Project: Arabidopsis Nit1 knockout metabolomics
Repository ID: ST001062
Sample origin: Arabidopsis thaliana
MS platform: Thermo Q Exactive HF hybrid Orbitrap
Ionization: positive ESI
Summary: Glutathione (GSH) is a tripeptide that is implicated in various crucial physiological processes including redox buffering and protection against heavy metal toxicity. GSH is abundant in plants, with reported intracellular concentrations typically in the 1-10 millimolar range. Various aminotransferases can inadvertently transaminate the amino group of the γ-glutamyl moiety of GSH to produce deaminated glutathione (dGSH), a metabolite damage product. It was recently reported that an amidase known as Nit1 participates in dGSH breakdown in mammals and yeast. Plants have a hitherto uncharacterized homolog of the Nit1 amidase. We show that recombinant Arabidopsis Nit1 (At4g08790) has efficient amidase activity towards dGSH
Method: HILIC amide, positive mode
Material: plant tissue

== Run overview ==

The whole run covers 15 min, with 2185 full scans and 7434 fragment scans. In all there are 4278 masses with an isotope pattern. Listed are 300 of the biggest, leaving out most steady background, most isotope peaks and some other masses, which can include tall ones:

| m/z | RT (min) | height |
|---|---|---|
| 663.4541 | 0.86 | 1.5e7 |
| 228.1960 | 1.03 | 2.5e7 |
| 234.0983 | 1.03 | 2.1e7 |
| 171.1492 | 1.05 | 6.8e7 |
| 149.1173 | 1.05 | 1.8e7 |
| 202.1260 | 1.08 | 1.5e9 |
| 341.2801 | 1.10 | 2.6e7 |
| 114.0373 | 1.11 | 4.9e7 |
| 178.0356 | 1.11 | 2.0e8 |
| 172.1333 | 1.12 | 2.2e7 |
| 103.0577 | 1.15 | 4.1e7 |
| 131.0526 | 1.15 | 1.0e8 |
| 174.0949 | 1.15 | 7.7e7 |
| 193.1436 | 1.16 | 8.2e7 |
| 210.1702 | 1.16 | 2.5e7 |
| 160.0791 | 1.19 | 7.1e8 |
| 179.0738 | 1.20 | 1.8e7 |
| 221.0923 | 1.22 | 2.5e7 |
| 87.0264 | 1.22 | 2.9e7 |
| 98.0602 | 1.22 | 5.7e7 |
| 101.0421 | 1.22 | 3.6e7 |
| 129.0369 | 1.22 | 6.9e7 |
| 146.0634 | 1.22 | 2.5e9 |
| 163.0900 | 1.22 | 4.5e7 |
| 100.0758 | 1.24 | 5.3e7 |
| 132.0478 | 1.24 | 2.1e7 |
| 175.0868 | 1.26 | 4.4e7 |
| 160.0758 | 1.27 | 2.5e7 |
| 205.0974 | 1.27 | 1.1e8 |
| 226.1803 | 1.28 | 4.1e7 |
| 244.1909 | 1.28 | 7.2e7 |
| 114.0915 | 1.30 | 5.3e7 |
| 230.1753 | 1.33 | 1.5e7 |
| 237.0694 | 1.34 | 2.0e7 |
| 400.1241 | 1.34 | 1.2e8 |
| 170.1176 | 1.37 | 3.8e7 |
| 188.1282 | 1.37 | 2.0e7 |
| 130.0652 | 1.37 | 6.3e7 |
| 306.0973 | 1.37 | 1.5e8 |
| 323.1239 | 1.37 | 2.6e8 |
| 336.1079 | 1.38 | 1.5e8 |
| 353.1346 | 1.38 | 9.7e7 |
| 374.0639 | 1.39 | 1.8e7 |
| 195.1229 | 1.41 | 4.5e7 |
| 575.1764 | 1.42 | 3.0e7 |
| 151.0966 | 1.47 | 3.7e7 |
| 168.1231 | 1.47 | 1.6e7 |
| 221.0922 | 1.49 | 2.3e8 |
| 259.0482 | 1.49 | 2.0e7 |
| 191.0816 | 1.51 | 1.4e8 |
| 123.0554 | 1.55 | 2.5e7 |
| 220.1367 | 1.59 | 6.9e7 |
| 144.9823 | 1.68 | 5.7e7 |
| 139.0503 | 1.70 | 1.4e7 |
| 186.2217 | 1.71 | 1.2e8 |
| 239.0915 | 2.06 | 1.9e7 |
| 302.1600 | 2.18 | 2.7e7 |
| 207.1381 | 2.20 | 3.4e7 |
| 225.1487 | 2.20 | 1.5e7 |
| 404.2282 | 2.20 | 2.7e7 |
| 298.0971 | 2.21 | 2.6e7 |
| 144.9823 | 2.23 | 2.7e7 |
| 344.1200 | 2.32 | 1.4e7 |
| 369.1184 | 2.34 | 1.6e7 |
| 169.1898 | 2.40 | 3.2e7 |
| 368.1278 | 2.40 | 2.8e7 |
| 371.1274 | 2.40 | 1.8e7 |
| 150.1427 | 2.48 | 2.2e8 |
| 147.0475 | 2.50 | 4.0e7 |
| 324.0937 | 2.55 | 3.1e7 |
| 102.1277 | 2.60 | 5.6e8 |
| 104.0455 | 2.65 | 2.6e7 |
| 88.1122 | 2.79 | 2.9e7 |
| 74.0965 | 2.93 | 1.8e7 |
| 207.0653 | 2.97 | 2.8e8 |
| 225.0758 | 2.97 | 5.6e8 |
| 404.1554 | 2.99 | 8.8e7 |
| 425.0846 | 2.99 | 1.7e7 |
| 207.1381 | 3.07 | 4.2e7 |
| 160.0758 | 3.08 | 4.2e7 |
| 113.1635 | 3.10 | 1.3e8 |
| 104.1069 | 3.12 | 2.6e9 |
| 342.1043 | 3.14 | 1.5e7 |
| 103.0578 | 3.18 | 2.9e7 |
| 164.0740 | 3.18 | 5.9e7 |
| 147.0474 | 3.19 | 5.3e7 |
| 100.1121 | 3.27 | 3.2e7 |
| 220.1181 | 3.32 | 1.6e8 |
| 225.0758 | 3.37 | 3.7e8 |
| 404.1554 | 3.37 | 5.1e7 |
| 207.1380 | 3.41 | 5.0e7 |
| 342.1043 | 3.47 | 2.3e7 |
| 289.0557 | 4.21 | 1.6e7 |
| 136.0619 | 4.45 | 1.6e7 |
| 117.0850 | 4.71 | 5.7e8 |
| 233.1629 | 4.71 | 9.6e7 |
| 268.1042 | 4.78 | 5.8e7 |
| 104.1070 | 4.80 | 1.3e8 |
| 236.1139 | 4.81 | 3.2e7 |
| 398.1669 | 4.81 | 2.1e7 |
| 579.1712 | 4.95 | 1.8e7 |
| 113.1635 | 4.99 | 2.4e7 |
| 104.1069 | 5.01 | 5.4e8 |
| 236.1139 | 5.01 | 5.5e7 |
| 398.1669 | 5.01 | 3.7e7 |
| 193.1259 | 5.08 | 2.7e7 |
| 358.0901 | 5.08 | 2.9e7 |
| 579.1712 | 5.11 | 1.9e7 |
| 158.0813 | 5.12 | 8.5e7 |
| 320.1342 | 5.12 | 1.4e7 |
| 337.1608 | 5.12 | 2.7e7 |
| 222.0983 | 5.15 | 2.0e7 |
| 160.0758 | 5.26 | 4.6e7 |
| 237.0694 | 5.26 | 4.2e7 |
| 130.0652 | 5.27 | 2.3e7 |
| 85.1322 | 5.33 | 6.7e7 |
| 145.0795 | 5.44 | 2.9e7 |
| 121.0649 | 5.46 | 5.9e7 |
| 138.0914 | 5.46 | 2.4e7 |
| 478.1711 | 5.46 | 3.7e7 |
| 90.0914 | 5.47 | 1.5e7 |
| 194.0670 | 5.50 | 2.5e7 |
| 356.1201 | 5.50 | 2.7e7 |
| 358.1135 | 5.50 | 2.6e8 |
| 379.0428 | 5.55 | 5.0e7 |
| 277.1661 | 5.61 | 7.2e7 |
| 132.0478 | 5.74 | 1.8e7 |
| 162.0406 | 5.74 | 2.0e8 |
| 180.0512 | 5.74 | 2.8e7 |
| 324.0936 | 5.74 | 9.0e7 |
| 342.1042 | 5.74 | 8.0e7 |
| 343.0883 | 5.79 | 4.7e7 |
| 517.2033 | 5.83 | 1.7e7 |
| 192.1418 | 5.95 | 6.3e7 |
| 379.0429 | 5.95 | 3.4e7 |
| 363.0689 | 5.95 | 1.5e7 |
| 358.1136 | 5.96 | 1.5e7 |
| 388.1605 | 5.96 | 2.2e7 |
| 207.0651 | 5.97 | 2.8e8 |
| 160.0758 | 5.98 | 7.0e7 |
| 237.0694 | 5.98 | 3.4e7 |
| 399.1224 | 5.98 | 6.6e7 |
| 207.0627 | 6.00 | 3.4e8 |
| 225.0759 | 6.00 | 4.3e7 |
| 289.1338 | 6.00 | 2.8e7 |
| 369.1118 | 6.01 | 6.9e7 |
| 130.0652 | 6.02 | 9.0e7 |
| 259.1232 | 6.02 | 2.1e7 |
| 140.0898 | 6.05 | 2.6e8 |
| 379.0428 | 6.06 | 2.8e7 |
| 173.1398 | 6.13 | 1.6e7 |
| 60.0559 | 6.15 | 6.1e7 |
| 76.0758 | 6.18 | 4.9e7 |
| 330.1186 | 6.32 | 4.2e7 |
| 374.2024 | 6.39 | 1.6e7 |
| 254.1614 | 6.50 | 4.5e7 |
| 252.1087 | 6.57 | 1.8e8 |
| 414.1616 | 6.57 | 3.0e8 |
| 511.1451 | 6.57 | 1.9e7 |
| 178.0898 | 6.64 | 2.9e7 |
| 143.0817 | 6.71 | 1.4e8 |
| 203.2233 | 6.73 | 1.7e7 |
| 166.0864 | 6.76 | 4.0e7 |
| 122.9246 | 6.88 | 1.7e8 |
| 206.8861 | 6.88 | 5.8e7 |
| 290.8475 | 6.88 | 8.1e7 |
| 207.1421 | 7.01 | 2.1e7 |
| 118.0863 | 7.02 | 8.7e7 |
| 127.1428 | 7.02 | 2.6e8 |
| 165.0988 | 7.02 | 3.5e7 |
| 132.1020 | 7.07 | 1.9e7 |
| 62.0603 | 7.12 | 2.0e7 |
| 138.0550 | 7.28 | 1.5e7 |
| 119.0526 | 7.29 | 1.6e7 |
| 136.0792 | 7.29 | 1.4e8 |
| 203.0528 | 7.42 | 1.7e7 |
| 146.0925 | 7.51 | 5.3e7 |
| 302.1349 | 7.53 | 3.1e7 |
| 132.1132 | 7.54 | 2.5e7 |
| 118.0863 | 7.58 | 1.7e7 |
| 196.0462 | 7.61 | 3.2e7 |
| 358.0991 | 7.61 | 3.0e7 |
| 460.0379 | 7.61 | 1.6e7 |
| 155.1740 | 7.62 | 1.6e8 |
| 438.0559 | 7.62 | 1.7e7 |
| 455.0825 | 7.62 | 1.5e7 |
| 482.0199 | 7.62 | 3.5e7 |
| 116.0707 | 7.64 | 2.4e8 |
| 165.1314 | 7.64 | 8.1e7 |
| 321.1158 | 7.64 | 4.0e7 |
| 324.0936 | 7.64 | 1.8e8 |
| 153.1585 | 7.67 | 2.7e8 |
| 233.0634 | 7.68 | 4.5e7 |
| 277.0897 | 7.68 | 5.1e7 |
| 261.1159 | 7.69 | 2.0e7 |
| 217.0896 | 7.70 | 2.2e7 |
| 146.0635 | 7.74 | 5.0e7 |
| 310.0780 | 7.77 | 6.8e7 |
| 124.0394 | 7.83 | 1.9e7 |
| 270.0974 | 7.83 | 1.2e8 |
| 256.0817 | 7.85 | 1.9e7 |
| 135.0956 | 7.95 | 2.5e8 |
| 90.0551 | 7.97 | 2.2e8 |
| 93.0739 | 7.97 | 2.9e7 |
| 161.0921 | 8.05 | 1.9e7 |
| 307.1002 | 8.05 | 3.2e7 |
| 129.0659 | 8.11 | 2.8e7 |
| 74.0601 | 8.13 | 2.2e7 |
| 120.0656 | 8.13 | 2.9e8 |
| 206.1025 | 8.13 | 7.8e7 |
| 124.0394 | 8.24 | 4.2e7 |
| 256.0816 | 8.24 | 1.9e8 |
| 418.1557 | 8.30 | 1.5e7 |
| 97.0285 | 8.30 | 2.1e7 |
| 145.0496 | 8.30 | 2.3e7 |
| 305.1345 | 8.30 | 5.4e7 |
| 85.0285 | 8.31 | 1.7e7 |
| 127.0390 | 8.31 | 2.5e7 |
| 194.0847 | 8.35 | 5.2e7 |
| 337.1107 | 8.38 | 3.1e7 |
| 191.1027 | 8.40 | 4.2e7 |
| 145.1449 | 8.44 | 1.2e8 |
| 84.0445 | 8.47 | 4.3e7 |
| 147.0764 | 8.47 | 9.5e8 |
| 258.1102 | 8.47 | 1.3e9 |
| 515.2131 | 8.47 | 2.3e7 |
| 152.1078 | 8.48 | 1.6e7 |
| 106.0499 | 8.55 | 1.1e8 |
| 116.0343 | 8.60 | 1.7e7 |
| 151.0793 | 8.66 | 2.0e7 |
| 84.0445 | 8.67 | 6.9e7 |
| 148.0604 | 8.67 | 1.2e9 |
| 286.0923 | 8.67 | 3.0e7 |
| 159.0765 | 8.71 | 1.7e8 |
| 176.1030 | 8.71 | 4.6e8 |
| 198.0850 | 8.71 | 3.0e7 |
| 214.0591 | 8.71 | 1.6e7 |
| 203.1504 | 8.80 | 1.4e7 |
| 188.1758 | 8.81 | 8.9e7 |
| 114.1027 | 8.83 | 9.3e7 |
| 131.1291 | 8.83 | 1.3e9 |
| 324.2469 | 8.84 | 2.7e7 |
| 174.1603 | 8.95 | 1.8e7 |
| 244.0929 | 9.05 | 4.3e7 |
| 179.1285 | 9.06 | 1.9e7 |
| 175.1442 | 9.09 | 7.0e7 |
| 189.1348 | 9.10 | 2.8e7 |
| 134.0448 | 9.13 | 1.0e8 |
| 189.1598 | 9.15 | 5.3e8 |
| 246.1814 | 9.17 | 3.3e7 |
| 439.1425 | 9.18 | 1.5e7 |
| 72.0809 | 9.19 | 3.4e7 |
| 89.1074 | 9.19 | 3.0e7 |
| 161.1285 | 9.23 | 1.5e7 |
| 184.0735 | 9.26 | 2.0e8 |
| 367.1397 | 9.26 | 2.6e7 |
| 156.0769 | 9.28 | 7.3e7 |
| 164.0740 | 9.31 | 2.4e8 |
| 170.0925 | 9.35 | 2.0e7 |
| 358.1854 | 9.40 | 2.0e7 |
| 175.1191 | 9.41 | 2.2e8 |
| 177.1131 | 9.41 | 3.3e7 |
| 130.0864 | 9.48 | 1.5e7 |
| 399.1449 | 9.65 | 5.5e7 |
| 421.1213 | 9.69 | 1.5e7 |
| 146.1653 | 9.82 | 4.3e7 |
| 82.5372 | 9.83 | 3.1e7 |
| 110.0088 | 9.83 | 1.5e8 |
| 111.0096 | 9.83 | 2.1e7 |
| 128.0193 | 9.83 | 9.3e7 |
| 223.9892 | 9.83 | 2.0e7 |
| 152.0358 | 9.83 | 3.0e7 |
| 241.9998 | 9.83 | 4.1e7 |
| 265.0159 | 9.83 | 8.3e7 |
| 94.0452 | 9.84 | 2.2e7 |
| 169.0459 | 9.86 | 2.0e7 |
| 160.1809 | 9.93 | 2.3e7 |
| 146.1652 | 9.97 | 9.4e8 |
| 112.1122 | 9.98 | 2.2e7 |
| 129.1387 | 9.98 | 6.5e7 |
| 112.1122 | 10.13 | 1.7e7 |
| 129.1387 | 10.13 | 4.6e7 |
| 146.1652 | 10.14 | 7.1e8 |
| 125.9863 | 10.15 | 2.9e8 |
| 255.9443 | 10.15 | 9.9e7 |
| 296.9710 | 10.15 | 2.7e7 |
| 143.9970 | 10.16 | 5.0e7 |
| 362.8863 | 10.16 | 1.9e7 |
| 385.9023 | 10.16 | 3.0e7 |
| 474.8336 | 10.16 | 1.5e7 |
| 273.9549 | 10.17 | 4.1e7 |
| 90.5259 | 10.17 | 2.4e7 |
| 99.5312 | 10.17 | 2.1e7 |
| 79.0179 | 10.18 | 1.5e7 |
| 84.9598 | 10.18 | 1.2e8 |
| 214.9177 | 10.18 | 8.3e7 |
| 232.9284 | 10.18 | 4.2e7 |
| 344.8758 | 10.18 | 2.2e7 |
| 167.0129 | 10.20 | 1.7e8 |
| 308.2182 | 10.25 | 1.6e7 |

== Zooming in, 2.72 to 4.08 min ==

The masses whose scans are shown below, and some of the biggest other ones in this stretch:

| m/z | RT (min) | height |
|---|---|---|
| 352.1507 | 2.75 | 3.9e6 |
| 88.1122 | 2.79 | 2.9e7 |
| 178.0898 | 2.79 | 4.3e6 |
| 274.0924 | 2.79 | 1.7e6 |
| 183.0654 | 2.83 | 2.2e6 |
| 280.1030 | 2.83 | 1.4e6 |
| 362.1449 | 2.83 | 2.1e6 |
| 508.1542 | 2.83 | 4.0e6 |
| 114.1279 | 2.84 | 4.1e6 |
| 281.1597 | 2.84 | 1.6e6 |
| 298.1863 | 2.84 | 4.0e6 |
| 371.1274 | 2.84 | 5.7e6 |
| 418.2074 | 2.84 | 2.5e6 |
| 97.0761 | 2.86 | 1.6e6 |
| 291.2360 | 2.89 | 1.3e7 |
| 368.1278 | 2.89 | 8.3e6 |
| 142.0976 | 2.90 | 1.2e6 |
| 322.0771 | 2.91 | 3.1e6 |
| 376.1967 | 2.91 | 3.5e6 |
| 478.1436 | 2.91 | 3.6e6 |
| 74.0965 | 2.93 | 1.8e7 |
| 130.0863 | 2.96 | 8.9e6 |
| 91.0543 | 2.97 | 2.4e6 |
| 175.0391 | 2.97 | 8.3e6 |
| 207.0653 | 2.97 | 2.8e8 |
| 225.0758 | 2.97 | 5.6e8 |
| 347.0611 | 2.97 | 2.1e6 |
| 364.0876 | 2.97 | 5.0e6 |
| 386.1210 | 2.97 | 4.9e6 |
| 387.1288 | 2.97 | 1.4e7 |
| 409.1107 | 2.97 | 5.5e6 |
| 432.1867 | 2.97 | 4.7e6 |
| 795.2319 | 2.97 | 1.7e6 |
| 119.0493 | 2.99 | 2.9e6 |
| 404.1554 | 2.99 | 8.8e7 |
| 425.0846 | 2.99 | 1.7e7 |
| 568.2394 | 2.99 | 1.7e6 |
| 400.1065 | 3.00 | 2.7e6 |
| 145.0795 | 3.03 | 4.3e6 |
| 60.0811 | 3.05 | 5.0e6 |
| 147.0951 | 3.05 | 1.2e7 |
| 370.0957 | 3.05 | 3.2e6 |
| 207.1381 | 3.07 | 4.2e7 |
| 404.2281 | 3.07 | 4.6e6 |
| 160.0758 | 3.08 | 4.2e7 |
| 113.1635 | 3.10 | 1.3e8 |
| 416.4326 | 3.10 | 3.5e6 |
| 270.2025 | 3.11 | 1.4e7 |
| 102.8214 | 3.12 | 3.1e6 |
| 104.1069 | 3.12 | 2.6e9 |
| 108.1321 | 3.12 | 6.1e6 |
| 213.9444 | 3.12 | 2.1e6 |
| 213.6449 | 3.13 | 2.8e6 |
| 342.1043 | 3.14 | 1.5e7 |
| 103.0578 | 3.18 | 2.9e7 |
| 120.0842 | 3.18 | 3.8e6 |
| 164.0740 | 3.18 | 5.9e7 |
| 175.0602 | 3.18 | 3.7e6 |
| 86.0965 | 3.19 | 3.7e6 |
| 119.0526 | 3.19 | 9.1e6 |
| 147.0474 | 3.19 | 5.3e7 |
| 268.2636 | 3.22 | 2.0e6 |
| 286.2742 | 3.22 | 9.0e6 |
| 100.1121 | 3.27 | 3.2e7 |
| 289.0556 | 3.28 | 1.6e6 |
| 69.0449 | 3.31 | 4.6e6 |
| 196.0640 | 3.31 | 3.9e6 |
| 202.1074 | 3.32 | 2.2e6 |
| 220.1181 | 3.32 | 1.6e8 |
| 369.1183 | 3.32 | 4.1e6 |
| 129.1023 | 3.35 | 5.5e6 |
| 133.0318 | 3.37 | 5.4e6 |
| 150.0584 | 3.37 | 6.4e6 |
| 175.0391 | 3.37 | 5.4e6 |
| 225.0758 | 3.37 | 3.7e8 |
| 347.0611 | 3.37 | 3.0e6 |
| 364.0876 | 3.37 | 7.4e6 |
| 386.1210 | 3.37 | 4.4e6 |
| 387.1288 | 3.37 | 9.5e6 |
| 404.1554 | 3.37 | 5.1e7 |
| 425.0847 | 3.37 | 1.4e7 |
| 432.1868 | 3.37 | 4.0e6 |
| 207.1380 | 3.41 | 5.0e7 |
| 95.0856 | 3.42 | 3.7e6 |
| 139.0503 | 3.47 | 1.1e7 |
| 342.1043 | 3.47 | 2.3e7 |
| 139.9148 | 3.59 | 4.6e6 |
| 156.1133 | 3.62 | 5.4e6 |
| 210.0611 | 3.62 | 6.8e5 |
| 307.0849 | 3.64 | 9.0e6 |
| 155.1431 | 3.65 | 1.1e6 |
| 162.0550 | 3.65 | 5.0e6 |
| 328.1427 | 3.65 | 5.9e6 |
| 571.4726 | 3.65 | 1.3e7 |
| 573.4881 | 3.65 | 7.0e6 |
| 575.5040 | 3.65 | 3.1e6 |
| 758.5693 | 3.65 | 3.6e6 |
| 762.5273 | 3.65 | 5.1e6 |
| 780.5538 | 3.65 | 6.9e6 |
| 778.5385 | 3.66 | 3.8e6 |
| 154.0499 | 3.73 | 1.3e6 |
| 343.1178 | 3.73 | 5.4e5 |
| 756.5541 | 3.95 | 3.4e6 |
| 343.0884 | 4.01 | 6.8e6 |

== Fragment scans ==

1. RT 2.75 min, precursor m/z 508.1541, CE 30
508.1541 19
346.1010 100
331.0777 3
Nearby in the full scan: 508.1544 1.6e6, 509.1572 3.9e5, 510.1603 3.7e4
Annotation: Losses from the precursor: C6H10O5 to 346.1010. Tentative composition C26H26N3O6S+. Estimated probability 0.66.

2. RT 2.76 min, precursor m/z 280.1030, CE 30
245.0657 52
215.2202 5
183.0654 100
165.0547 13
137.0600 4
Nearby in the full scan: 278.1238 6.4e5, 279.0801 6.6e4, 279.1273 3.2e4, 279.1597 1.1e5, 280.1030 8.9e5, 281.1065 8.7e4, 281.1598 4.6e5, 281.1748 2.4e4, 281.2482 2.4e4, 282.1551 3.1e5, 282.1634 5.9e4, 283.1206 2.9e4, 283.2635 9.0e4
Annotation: C10H18NO8+; most likely C10H14O8 as [M+NH4]+. No structure assigned. Estimated probability 0.93.

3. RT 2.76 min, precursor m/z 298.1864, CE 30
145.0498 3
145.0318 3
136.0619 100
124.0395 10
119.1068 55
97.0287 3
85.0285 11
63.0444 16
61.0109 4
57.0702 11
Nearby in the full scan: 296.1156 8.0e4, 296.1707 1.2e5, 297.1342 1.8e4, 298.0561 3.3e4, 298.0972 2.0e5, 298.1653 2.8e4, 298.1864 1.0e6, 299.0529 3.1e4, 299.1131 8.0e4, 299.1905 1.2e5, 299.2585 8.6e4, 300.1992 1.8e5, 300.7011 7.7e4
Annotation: C12H28NO7+; most likely C12H24O7 as [M+NH4]+. No structure assigned.

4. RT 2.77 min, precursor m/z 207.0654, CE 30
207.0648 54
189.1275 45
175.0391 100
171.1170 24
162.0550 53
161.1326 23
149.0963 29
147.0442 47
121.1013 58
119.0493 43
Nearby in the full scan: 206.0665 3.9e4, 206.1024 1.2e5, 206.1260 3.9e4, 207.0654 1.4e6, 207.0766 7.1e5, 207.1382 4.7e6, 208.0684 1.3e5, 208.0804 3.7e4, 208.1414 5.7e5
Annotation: Losses from the precursor: CH4O to 175.0391, C2H4O2 to 147.0442. Assigned ions: 175.0391 C10H7O3+, 147.0442 C9H7O2+, 119.0493 C8H7O+. Likely Sinapic acid, COc1cc(C=CC(=O)O)cc(OC)c1O or a close isomer (C11H12O5, [M+H-H2O]+). The spectrum may be mixed.

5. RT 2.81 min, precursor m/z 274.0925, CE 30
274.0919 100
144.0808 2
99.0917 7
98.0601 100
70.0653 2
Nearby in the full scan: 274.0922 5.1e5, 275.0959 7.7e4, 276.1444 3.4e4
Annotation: The ion is C11H16NO7+. Another ion of the same compound would help confirm this. Estimated probability 0.93.

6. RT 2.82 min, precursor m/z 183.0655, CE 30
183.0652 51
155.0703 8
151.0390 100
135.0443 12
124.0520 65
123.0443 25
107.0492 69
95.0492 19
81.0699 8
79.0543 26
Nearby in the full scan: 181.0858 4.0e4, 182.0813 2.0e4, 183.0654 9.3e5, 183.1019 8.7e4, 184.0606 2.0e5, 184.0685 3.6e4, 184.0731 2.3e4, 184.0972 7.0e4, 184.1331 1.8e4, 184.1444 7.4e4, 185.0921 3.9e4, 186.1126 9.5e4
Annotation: Comes out with scan 2, whose fragments include this mass, so it may be a piece formed before the scan. Without that clue: The ion is C9H11O4+. Estimated probability 1.00.

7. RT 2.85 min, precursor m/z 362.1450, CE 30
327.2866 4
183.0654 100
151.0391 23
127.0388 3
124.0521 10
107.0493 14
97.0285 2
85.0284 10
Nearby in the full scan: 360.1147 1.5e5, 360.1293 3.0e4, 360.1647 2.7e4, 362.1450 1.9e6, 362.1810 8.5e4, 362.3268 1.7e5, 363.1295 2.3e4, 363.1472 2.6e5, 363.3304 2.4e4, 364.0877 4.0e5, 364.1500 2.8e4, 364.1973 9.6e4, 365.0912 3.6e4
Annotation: The ion is C15H24NO9+. Estimated probability 1.00. Class: Tannins.

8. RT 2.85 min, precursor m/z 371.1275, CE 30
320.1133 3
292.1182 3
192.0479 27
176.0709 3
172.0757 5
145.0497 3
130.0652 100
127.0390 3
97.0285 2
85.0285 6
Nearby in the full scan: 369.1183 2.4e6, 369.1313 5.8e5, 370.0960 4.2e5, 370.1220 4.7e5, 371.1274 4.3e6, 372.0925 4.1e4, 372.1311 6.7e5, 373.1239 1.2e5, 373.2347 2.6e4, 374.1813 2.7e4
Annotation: C16H23N2O6S+; most likely C16H19NO6S as [M+NH4]+. No structure assigned. Estimated probability 0.99. Class: Nucleoside and nucleotide analogues.
Candidates for C16H19NO6S [M+NH4]+, with the chance of each:
  16% O=C(S)Cc1cn(C2OC(CO)C(O)C(O)C2O)c2ccccc12 (in silico)
  11% O=C(Cc1c[nH]c2ccccc12)SC1OC(CO)C(O)C(O)C1O
  73% not listed

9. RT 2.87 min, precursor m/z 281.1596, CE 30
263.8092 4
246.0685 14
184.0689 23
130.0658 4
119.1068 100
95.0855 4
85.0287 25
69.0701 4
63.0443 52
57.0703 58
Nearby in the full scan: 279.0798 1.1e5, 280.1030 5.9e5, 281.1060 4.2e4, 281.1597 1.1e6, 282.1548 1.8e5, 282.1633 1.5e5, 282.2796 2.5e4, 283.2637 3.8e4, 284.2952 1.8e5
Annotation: Appears at about the same time as scan 3, and together they fit one molecule, C12H24O7, as [M+NH4]+ there and [M+H]+ here. So this ion is probably C12H25O7+.
Candidates for C12H24O7 [M+H]+, with the chance of each:
  22% 2-(2-butoxyethoxy)-6-(hydroxymethyl)oxane-3,4,5-triol, CCCCOCCOC1OC(CO)C(O)C(O)C1O (in silico)
  78% not listed

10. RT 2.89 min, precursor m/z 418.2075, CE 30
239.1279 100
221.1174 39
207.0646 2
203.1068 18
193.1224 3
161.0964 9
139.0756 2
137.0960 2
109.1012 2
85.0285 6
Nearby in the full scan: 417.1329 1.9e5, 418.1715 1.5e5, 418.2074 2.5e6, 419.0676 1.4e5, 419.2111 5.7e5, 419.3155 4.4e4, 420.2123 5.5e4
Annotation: C19H32NO9+; most likely C19H28O9 as [M+NH4]+. No structure assigned. Estimated probability 0.99.
Candidates for C19H28O9 [M+NH4]+, with the chance of each:
  21% CC(=O)C=CC12OC1(C)C(=O)C(OC1OC(CO)C(O)C(O)C1O)CC2(C)C
  8% Hexose +, CC1=CC(=O)CC(C)(C)C1(O)C=CC(=O)COC1OC(CO)C(O)C(O)C1O
  6% CC(=O)C=CC12OC1(C)C(OC1OC(CO)C(O)C(O)C1O)C(=O)CC2(C)C (in silico)
  65% not listed

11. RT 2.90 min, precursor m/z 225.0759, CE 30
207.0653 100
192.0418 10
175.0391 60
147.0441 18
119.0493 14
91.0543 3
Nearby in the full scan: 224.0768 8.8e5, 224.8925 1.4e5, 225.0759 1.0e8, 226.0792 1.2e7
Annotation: Elutes with scan 4, and together they fit one molecule, C11H12O5, as [M+H-H2O]+ there and [M+H]+ here. Assigned product ions: 207.0653 C11H11O4+, 175.0391 C10H7O3+, 147.0441 C9H7O2+, 119.0493 C8H7O+. [M+H]+ of Sinapic acid (C11H12O5); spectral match. C(=CC(=O)O)c1cc(OC)c(O)c(OC)c1. Belongs to Cinnamic acids and derivatives.

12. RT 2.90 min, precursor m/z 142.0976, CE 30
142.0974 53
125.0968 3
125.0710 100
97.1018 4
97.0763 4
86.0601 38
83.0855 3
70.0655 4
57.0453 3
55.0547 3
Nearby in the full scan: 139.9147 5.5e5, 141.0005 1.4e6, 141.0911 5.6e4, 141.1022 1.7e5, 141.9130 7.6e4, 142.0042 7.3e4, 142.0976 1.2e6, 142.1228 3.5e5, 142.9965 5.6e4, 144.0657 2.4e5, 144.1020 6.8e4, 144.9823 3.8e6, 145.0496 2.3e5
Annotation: The ion is C6H12N3O+. Estimated probability 1.00.

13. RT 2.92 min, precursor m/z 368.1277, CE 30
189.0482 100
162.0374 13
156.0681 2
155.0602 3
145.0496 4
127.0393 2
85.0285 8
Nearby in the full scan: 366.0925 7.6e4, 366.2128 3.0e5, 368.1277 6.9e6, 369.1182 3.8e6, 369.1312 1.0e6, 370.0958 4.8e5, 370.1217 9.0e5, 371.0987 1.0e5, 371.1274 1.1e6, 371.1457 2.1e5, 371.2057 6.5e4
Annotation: The ion is C16H22N3O5S+. Estimated probability 0.99.

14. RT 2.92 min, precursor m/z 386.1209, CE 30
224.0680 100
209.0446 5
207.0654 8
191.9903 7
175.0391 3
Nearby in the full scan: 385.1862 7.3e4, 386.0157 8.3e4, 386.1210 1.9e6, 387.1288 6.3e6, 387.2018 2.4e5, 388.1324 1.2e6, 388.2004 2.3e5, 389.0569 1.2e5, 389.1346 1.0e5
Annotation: Losses from the precursor: C6H10O5 to 224.0680. Candidate ion formulas, none certain: C13H25NO10P+, score 0.57; C18H21NNaO7+, score 0.34; C15H25KNO8+, score 0.08. If C13H25NO10P+: assigned product ions: 224.0680 C7H15NO5P+, 207.0654 C11H11O4+, 191.9903 CH7NO8P+.

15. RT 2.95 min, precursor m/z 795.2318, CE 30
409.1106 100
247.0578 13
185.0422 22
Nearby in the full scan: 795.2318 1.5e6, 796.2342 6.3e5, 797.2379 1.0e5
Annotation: The ion is C34H44NaO20+. Estimated probability 0.97.

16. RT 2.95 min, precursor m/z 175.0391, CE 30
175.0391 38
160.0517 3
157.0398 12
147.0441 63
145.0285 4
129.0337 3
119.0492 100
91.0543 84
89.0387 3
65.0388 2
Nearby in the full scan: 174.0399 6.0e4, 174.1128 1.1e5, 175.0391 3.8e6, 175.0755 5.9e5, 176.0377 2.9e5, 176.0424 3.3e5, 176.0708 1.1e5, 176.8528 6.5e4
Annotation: The ion is C10H7O3+. May be an in-source fragment. Estimated probability 1.00.

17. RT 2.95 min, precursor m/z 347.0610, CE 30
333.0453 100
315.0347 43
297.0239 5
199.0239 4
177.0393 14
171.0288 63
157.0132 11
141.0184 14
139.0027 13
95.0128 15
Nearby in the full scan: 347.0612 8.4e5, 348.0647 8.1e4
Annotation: Fragment formulas: 333.0453 C12H13O11+, 171.0288 C7H7O5+. The ion is C13H15O11+. Estimated probability 0.93.

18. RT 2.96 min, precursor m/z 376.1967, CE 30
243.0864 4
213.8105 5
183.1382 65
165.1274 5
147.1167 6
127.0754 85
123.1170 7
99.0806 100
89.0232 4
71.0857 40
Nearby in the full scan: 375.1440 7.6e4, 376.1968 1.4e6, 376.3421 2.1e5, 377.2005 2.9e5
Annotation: Assigned product ions: 183.1382 C11H19O2+, 127.0754 C7H11O2+, 99.0806 C6H11O+. C17H30NO8+; most likely C17H26O8 as [M+NH4]+. No structure assigned. Estimated probability 0.74.

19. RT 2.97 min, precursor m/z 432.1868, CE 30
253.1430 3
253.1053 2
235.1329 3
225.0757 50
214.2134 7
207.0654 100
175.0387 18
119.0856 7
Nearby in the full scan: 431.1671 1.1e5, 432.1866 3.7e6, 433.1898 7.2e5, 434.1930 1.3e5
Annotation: Fragment formulas: 225.0757 C11H13O5+, 207.0654 C11H11O4+, 175.0387 C10H7O3+. C19H30NO10+; most likely C19H26O10 as [M+NH4]+. No structure assigned. Estimated probability 0.97.
Candidates for C19H26O10 [M+NH4]+, with the chance of each:
  13% CCOC1OC(COC(=O)C=Cc2cc(OC)c(O)c(OC)c2)C(O)C(O)C1O (in silico)
  5% CCOC1OC(CO)C(O)C(O)C1OC(=O)C=Cc1cc(OC)c(O)c(OC)c1
  82% not listed

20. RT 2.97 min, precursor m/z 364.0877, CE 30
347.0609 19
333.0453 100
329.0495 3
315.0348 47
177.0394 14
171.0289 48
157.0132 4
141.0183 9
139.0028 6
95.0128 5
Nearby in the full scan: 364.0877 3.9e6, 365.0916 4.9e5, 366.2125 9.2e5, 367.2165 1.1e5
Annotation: C13H18NO11+; most likely C13H14O11 as [M+NH4]+. No structure assigned. Estimated probability 0.99.

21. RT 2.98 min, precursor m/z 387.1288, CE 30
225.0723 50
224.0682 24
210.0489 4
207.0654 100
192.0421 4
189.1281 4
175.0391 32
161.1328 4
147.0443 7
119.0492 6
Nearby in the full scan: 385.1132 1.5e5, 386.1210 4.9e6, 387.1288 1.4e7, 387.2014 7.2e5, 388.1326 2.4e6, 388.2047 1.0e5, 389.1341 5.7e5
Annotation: Losses from the precursor: C6H12O6 to 207.0654. Assigned product ions: 207.0654 C11H11O4+, 175.0391 C10H7O3+, 147.0443 C9H7O2+, 119.0492 C8H7O+. [M+H]+ of C17H22O10; a weak lead is Sinapoylhexoside, COc1cc(C=CC(=O)OC2OC(CO)C(O)C(O)C2O)cc(OC)c1O or something close to it. Estimated probability 0.68.
Candidates for C17H22O10 [M+H]+, with the chance of each:
  25% Sinapoylhexoside, COc1cc(C=CC(=O)OC2OC(CO)C(O)C(O)C2O)cc(OC)c1O
  5% Sinapic acid O-glucoside, COc1cc(C=CC(=O)O)cc(OC)c1OC1OC(CO)C(O)C(O)C1O
  70% not listed

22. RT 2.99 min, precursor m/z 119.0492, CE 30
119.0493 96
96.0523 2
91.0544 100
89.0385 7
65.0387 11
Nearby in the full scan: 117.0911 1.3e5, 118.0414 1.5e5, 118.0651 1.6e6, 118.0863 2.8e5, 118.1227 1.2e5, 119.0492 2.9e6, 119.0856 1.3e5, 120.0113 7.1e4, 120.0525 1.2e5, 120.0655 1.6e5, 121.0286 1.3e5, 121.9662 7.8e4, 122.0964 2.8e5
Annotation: Appears at about the same time as scan 16, whose fragments include this mass, so it may be a piece formed before the scan. Without that clue: The ion is C8H7O+. Estimated probability 1.00.

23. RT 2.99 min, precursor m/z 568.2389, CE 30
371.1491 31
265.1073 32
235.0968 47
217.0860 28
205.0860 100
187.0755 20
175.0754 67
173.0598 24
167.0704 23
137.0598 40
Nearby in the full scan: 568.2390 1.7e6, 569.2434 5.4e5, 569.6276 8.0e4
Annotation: [M+NH4]+ of C27H34O12; a weak lead is Isoeucommin A, COc1cc(C2OCC3C(c4cc(OC)c(O)c(OC)c4)OCC23)ccc1OC1OC(CO)C(O)C(O)C1O or something close to it. Estimated probability 0.52. Class: Lignan glycosides.
Candidates for C27H34O12 [M+NH4]+, with the chance of each:
  26% Isoeucommin A, COc1cc(C2OCC3C(c4cc(OC)c(O)c(OC)c4)OCC23)ccc1OC1OC(CO)C(O)C(O)C1O
  11% Eucommin A, COc1cc(C2OCC3C(c4cc(OC)c(OC5OC(CO)C(O)C(O)C5O)c(OC)c4)OCC23)ccc1O
  63% not listed

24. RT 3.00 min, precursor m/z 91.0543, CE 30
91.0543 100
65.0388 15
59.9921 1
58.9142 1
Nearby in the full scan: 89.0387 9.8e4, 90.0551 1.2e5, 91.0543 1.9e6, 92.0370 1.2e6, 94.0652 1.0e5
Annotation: The ion is C7H7+. Estimated probability 0.96.

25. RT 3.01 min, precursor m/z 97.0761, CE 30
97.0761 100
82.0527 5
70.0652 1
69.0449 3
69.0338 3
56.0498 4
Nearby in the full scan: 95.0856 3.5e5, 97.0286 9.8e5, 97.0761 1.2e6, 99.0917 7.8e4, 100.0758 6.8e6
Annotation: The ion is C5H9N2+. Estimated probability 1.00.

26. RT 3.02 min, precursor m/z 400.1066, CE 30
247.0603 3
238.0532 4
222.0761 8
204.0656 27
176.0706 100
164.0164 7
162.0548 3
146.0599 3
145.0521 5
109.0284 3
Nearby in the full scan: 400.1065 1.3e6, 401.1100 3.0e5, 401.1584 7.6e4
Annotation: Assigned ions: 222.0761 C11H12NO4+, 204.0656 C11H10NO3+, 176.0706 C10H10NO2+. Tentative composition C17H22NO8S+. Estimated probability 0.51.

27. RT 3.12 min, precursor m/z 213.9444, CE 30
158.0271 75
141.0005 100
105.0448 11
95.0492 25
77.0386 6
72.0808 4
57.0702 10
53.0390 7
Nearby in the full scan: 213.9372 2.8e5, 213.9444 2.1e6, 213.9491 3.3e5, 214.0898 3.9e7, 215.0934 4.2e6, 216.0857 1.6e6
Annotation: No annotation. The spectrum may be mixed.

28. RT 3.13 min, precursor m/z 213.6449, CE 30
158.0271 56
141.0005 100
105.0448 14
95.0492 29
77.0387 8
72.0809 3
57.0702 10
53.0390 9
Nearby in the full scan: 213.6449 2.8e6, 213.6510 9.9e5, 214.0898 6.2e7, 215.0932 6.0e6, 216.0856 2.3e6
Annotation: Not annotated. The spectrum may be mixed.

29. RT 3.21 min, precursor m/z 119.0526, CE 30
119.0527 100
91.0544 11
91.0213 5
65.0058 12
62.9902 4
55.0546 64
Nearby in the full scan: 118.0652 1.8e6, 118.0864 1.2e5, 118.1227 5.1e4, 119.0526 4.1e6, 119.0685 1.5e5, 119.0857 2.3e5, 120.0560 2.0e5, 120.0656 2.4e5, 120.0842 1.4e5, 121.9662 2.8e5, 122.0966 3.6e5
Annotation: The ion is C5H11OS+. Estimated probability 1.00.
Candidates for C5H12O2S [M+H-H2O]+, with the chance of each:
  9% 1-methylsulfinylbutan-2-ol, CCC(O)CS(C)=O
  5% 3-methylsulfinylbutan-2-ol, CC(O)C(C)S(C)=O
  3% 4-methylsulfinylbutan-2-ol, CC(O)CCS(C)=O (in silico)
  83% not listed

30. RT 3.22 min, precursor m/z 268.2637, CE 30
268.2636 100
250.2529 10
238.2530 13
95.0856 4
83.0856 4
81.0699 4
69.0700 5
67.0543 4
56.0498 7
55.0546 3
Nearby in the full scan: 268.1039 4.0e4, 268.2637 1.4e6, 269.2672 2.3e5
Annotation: The ion is C17H34NO+. Estimated probability 1.00.

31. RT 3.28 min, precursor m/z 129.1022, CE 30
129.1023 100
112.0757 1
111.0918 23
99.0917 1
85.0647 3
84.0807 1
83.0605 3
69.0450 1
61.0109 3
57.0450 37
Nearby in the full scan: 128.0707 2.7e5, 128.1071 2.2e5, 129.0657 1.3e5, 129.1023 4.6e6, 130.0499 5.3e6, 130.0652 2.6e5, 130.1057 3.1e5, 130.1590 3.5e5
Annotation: Fragments: 111.0918 C6H11N2+, 57.0450 C2H5N2+. The ion is C6H13N2O+. Estimated probability 0.99.

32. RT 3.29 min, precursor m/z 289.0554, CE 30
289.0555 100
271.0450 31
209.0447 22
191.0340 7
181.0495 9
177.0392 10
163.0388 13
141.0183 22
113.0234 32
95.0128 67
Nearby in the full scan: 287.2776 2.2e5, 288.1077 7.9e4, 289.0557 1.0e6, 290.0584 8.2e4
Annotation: The ion is C11H13O9+. Estimated probability 0.96.

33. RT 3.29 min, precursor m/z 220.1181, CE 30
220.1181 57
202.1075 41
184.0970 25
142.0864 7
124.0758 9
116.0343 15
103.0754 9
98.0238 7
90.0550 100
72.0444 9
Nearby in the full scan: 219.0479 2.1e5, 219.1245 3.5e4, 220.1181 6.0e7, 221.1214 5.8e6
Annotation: pantothenic acid, C9H17NO5, [M+H]+, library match (level 2). SMILES CC(C)(CO)C(O)C(=O)NCCC(=O)O

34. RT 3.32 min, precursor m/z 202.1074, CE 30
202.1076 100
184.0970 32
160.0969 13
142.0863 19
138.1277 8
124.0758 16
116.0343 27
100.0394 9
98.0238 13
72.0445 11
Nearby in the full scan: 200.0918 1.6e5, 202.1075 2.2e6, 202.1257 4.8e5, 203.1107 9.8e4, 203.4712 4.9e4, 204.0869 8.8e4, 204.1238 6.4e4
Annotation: Comes out with scan 33, and together they fit one molecule, C9H17NO5, as [M+H]+ there and [M+H-H2O]+ here. That would make the ion C9H16NO4+.

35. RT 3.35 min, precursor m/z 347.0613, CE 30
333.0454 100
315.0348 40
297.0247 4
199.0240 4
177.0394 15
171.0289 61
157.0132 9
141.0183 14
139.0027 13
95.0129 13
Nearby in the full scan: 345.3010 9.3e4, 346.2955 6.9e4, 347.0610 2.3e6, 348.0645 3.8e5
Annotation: Assigned product ions: 333.0454 C12H13O11+, 315.0348 C12H11O10+, 177.0394 C6H9O6+, 171.0289 C7H7O5+, 141.0183 C6H5O4+, 95.0129 C5H3O2+. The ion is C13H15O11+. Estimated probability 0.93.

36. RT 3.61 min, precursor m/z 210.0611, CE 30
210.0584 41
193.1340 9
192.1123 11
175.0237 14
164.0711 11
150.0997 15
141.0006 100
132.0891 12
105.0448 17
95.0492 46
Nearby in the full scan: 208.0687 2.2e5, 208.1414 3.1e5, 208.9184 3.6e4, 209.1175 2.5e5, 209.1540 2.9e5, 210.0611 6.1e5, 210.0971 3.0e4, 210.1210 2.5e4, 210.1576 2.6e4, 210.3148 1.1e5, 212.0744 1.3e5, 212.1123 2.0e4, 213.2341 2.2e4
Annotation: Losses from the precursor: H2O + NH3 to 175.0237.

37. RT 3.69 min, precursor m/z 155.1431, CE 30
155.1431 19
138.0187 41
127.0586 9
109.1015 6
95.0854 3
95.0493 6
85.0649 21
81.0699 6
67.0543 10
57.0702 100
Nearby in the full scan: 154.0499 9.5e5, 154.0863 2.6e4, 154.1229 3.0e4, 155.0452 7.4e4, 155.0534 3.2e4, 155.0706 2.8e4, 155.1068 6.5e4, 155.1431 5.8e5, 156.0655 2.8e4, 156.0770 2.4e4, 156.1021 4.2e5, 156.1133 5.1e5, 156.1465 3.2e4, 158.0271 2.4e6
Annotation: C10H19O+; most likely C10H18O as [M+H]+. No structure assigned. Estimated probability 0.82.
Candidates, with the chance of each:
  6% 2,6-dimethyloct-2-en-4-one, CCC(C)CC(=O)C=C(C)C as [M+H]+
  4% Capric acid, CCCCCCCCCC(=O)O as [M+H-H2O]+
  90% not listed

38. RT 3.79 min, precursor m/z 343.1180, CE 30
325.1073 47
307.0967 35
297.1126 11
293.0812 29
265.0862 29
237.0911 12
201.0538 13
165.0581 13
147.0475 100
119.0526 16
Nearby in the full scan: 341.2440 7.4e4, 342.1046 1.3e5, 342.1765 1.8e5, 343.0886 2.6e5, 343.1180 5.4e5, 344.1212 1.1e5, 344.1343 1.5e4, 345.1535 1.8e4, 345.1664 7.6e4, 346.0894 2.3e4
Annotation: Losses from the precursor: H2O to 325.1073, 2 H2O to 307.0967, CH2O2 to 297.1126. Assigned product ions: 325.1073 C19H17O5+, 307.0967 C19H15O4+, 293.0812 C18H13O4+, 265.0862 C17H13O3+, 237.0911 C16H13O2+, 201.0538 C12H9O3+. The ion is C19H19O6+. Estimated probability 1.00.

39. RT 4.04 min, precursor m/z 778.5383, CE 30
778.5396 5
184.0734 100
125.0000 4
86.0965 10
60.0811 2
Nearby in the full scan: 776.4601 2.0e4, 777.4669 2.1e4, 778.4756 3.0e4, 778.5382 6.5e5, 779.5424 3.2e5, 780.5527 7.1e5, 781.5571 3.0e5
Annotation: C44H77NO8P+; most likely C44H76NO8P as [M+H]+. No structure assigned. Estimated probability 0.97. Class: Glycerophospholipids.

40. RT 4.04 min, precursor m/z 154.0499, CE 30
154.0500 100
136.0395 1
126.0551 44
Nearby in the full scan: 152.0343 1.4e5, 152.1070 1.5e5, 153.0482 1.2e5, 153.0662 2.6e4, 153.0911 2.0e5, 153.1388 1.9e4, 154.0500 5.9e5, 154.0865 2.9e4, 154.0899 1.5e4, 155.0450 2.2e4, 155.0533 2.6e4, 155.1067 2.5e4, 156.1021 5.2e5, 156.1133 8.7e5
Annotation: C7H8NO3+; most likely C7H7NO3 as [M+H]+. No structure assigned. Estimated probability 0.99. Class: Pyridines and derivatives.

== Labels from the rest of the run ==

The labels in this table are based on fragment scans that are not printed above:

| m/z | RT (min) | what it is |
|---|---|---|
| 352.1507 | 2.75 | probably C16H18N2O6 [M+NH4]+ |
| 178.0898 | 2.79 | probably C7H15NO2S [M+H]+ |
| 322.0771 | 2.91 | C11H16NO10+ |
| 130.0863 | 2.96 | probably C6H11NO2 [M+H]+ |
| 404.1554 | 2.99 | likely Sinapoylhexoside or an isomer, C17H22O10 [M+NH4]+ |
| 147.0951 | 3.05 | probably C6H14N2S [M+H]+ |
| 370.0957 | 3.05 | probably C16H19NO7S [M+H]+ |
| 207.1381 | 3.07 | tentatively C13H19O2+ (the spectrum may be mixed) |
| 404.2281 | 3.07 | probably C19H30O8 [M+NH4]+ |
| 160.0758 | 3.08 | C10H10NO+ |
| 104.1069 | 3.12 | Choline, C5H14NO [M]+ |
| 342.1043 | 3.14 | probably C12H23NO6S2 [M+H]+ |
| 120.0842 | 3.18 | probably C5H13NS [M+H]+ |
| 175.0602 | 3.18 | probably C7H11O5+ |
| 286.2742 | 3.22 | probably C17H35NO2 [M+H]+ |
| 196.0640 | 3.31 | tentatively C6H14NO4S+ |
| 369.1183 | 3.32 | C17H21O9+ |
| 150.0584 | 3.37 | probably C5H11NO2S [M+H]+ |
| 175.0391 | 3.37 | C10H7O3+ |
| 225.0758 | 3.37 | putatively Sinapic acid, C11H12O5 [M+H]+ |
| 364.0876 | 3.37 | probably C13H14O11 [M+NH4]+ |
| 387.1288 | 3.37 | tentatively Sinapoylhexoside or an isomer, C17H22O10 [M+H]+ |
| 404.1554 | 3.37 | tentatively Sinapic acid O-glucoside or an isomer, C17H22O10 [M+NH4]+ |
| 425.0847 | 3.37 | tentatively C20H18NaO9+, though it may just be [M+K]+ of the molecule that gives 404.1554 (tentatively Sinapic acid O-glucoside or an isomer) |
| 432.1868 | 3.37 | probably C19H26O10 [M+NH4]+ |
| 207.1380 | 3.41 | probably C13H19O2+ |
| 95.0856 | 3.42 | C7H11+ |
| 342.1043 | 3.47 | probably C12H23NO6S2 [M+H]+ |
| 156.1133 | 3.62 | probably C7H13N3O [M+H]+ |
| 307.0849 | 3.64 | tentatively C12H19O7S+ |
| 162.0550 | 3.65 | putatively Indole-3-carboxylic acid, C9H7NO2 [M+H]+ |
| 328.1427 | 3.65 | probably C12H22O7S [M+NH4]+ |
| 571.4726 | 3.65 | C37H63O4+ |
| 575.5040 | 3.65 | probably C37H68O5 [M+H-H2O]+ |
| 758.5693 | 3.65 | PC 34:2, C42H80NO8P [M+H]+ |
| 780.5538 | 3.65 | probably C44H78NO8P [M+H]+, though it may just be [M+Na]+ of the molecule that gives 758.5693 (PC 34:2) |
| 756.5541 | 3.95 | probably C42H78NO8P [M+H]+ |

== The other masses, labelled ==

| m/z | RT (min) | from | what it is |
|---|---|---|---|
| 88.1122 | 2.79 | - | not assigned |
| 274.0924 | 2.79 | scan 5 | probably C11H16NO7+ |
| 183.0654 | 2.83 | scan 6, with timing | C9H11O4+, probably an in-source fragment of the molecule that gives 280.1030 (C10H14O8) |
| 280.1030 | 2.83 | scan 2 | probably C10H14O8 [M+NH4]+ |
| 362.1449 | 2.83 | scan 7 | C15H24NO9+ |
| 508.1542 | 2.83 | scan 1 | tentatively C26H26N3O6S+ |
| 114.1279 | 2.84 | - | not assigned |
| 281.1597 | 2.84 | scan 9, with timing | probably [M+H]+ of the molecule that gives 298.1863 (C12H24O7) |
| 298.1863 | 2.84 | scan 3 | probably C12H24O7 [M+NH4]+ |
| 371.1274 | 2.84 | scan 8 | probably C16H19NO6S [M+NH4]+ |
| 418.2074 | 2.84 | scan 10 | probably C19H28O9 [M+NH4]+ |
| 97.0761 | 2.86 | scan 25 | C5H9N2+ |
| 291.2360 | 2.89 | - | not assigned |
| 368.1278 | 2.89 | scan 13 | C16H22N3O5S+ |
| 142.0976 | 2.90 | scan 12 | C6H12N3O+ |
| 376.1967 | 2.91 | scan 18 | probably C17H26O8 [M+NH4]+ |
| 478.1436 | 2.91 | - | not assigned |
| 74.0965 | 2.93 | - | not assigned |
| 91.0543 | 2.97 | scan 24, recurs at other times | C7H7+ (perhaps background, or a peak's tail) |
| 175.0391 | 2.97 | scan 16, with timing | C10H7O3+, probably an in-source fragment of the molecule that gives 225.0758 (putatively Sinapic acid) |
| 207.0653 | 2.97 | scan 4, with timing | probably [M+H-H2O]+ of the molecule that gives 225.0758 (putatively Sinapic acid) |
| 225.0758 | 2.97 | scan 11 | putatively Sinapic acid, C11H12O5 [M+H]+ |
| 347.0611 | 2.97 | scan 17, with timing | probably [M+H]+ of the molecule that gives 364.0876 (C13H14O11) |
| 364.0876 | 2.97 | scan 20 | probably C13H14O11 [M+NH4]+ |
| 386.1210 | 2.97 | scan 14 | not assigned |
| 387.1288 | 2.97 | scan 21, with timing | probably [M+H]+ of the molecule that gives 404.1554 (likely Sinapoylhexoside or an isomer) |
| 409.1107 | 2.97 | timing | probably [M+Na]+ of the molecule that gives 404.1554 (likely Sinapoylhexoside or an isomer) |
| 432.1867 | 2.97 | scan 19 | probably C19H26O10 [M+NH4]+ |
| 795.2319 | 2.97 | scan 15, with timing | probably [2M+Na]+ of the molecule that gives 404.1554 (likely Sinapoylhexoside or an isomer) |
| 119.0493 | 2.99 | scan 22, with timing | C8H7O+, probably an in-source fragment of the molecule that gives 225.0758 (putatively Sinapic acid) |
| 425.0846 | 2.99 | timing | probably [M+K]+ of the molecule that gives 404.1554 (likely Sinapoylhexoside or an isomer) |
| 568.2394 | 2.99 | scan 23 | tentatively Isoeucommin A or an isomer, C27H34O12 [M+NH4]+ |
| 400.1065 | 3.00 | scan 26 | tentatively C17H22NO8S+ |
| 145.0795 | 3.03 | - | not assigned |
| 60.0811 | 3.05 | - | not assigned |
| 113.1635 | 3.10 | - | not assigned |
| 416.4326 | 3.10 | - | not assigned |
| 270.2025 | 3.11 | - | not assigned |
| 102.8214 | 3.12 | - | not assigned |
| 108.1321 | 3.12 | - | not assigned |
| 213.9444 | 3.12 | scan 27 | not assigned |
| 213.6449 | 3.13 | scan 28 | not assigned |
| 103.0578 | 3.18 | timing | probably [M+H-NH3]+ of the molecule that gives 120.0842 (C5H13NS) |
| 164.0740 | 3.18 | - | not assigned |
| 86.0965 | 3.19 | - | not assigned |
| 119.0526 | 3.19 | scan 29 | C5H11OS+ |
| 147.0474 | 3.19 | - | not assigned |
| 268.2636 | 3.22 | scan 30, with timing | probably [M+H-H2O]+ of the molecule that gives 286.2742 (C17H35NO2) |
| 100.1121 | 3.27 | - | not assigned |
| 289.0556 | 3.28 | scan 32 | C11H13O9+ |
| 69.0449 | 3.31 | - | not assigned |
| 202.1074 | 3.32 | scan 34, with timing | probably [M+H-H2O]+ of the molecule that gives 220.1181 (putatively pantothenic acid) |
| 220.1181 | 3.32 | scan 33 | putatively pantothenic acid, C9H17NO5 [M+H]+ |
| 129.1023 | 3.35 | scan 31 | C6H13N2O+ |
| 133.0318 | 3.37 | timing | probably [M+H-NH3]+ of the molecule that gives 150.0584 (C5H11NO2S) |
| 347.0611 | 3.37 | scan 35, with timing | probably [M+H]+ of the molecule that gives 364.0876 (C13H14O11) |
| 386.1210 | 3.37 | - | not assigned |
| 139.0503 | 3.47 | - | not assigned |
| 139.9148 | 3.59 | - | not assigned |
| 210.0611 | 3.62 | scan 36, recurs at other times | not assigned (perhaps background, or a peak's tail) |
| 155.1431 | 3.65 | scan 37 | probably C10H18O [M+H]+ |
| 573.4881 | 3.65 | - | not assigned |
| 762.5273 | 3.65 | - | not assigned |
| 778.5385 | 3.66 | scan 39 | probably C44H76NO8P [M+H]+ |
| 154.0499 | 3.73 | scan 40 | probably C7H7NO3 [M+H]+ |
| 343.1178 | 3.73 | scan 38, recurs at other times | C19H19O6+ (perhaps background, or a peak's tail) |
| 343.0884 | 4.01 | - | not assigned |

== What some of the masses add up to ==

- At 2.83 min, 2 masses probably come from one molecule, C10H14O8: 280.1030 [M+NH4]+ and 183.0654 fragment.
- At 2.84 min, 2 masses probably come from one molecule, C12H24O7: 298.1863 [M+NH4]+ and 281.1597 [M+H]+.
- At 2.97 min, 4 masses probably come from one molecule, putatively Sinapic acid (C11H12O5): 225.0758 [M+H]+, 207.0653 [M+H-H2O]+, 119.0493 fragment and 175.0391 fragment.
- At 2.97 min, 2 masses probably come from one molecule, C13H14O11: 364.0876 [M+NH4]+ and 347.0611 [M+H]+.
- At 2.99 min, 5 masses probably come from one molecule, likely Sinapoylhexoside or an isomer (C17H22O10): 404.1554 [M+NH4]+, 387.1288 [M+H]+, 409.1107 [M+Na]+, 425.0846 [M+K]+ and 795.2319 [2M+Na]+.
- At 3.18 min, 2 masses probably come from one molecule, C5H13NS: 120.0842 [M+H]+ and 103.0578 [M+H-NH3]+.
- At 3.22 min, 2 masses probably come from one molecule, C17H35NO2: 286.2742 [M+H]+ and 268.2636 [M+H-H2O]+.
- At 3.32 min, 2 masses probably come from one molecule, putatively pantothenic acid (C9H17NO5): 220.1181 [M+H]+ and 202.1074 [M+H-H2O]+.
- At 3.37 min, 2 masses probably come from one molecule, C13H14O11: 364.0876 [M+NH4]+ and 347.0611 [M+H]+.
- At 3.37 min, 2 masses probably come from one molecule, C5H11NO2S: 150.0584 [M+H]+ and 133.0318 [M+H-NH3]+.